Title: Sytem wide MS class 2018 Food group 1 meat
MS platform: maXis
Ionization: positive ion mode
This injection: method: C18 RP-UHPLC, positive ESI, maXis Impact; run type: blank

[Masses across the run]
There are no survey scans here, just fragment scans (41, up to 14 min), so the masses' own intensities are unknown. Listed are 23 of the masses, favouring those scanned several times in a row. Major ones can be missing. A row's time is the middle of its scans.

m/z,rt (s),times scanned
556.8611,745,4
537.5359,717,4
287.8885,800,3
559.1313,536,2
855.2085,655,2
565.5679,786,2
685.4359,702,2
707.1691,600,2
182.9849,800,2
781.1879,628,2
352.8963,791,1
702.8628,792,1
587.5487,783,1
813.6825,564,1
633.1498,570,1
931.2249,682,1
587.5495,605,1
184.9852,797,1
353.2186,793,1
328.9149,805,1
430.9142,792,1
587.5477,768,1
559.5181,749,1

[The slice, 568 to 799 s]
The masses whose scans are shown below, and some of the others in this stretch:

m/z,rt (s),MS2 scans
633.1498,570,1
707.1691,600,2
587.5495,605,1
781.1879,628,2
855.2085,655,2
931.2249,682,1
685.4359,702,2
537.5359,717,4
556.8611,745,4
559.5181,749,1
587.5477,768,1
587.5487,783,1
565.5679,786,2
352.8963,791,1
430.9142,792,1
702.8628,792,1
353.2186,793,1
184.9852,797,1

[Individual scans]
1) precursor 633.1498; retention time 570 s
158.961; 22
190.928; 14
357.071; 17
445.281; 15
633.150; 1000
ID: Likely siloxane background ion. A better scan would help confirm this.

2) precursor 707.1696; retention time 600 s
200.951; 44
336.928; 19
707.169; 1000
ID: Likely siloxane background ion. A better scan would help confirm this.

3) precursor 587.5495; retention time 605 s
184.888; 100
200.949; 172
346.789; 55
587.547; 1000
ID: Likely inorganic or metal-containing ion. A better scan would help confirm this.

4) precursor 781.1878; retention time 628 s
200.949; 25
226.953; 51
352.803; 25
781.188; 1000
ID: Likely siloxane background ion. A better scan would help confirm this.

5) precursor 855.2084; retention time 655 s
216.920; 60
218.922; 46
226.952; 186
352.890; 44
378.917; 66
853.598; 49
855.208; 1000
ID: Likely siloxane background ion. A better scan would help confirm this.

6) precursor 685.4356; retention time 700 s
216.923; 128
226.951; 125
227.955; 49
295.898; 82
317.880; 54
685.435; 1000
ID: Ion formula C42H63NaO4P+; adduct and structure open. Another ion of the same compound would help confirm this.

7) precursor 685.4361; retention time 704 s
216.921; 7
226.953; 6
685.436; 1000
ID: Ion formula C42H63NaO4P+; adduct and structure open. Another ion of the same compound would help confirm this.

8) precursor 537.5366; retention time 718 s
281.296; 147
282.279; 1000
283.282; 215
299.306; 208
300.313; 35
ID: [M+H]+ of C34H68N2O2; a weak lead is N-[2-(hexadecanoylamino)ethyl]hexadecanamide, CCCCCCCCCCCCCCCC(=O)NCCNC(=O)CCCCCCCCCCCCCCC or something close to it. Class: Fatty Acyls.
Annotated peaks: 281.296 C18H37N2+; 282.279 C18H36NO+; 299.306 C18H39N2O+

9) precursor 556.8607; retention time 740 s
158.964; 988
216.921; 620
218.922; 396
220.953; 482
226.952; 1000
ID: Likely inorganic or metal-containing ion.

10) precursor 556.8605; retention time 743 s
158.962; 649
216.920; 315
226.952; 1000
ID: Likely inorganic or metal-containing ion.

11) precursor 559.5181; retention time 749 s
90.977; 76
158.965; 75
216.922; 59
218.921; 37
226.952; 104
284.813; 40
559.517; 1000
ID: Likely inorganic or metal-containing ion.

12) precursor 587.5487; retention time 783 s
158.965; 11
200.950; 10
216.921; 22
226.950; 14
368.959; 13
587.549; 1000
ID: Ion formula C36H72N2NaO2+; adduct and structure open. Another ion of the same compound would help confirm this.

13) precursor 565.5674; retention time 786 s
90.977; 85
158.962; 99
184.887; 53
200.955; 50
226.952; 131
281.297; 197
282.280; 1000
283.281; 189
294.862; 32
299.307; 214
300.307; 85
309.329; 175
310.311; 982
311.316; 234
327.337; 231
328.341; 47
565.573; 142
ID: Likely N-[2-(hexadecanoylamino)ethyl]octadecanamide, CCCCCCCCCCCCCCCCCC(=O)NCCNC(=O)CCCCCCCCCCCCCCC or a close isomer (C36H72N2O2, [M+H]+). Class: Fatty Acyls. A better scan would help confirm this.
Annotated peaks: 282.280 C18H36NO+; 299.307 C18H39N2O+; 310.311 C20H40NO+; 327.337 C20H43N2O+; 565.573 C36H73N2O2+ precursor

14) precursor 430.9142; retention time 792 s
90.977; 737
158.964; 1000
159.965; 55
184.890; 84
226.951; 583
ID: Likely salt cluster ion.

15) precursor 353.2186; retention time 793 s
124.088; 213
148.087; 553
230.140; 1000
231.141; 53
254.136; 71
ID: Formula candidates: C17H29N4O4+, score 0.33. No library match.

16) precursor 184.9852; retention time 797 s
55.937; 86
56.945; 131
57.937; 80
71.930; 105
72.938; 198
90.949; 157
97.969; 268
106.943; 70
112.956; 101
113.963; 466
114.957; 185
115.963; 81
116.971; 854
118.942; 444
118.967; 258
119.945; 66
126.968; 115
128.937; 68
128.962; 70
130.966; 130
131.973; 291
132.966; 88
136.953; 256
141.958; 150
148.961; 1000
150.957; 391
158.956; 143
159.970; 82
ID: Likely inorganic or metal-containing ion.

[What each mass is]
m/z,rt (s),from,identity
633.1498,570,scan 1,probably a siloxane background ion
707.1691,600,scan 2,probably a siloxane background ion
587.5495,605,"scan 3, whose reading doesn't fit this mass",unassigned
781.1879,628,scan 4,probably a siloxane background ion
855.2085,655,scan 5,probably a siloxane background ion
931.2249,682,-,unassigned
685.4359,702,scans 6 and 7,probably C42H63NaO4P+
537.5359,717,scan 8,"tentatively N-[2-(hexadecanoylamino)ethyl]hexadecanamide or an isomer, C34H68N2O2 [M+H]+, usually a lab contaminant"
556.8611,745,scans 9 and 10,probably an inorganic or metal-containing ion
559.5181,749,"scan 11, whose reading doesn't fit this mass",unassigned
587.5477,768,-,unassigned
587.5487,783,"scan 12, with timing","probably [M+Na]+ of the molecule that gives 565.5679 (likely N-[2-(hexadecanoylamino)ethyl]octadecanamide or an isomer), usually a lab contaminant"
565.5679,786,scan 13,"likely N-[2-(hexadecanoylamino)ethyl]octadecanamide or an isomer, C36H72N2O2 [M+H]+, usually a lab contaminant"
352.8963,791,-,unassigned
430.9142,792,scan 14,probably a salt cluster ion
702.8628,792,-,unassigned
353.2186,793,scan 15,unassigned
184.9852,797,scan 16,probably an inorganic or metal-containing ion

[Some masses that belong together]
- At 786 s, 2 masses probably come from one molecule, likely N-[2-(hexadecanoylamino)ethyl]octadecanamide or an isomer (C36H72N2O2), usually a lab contaminant: 565.5679 [M+H]+ and 587.5487 [M+Na]+.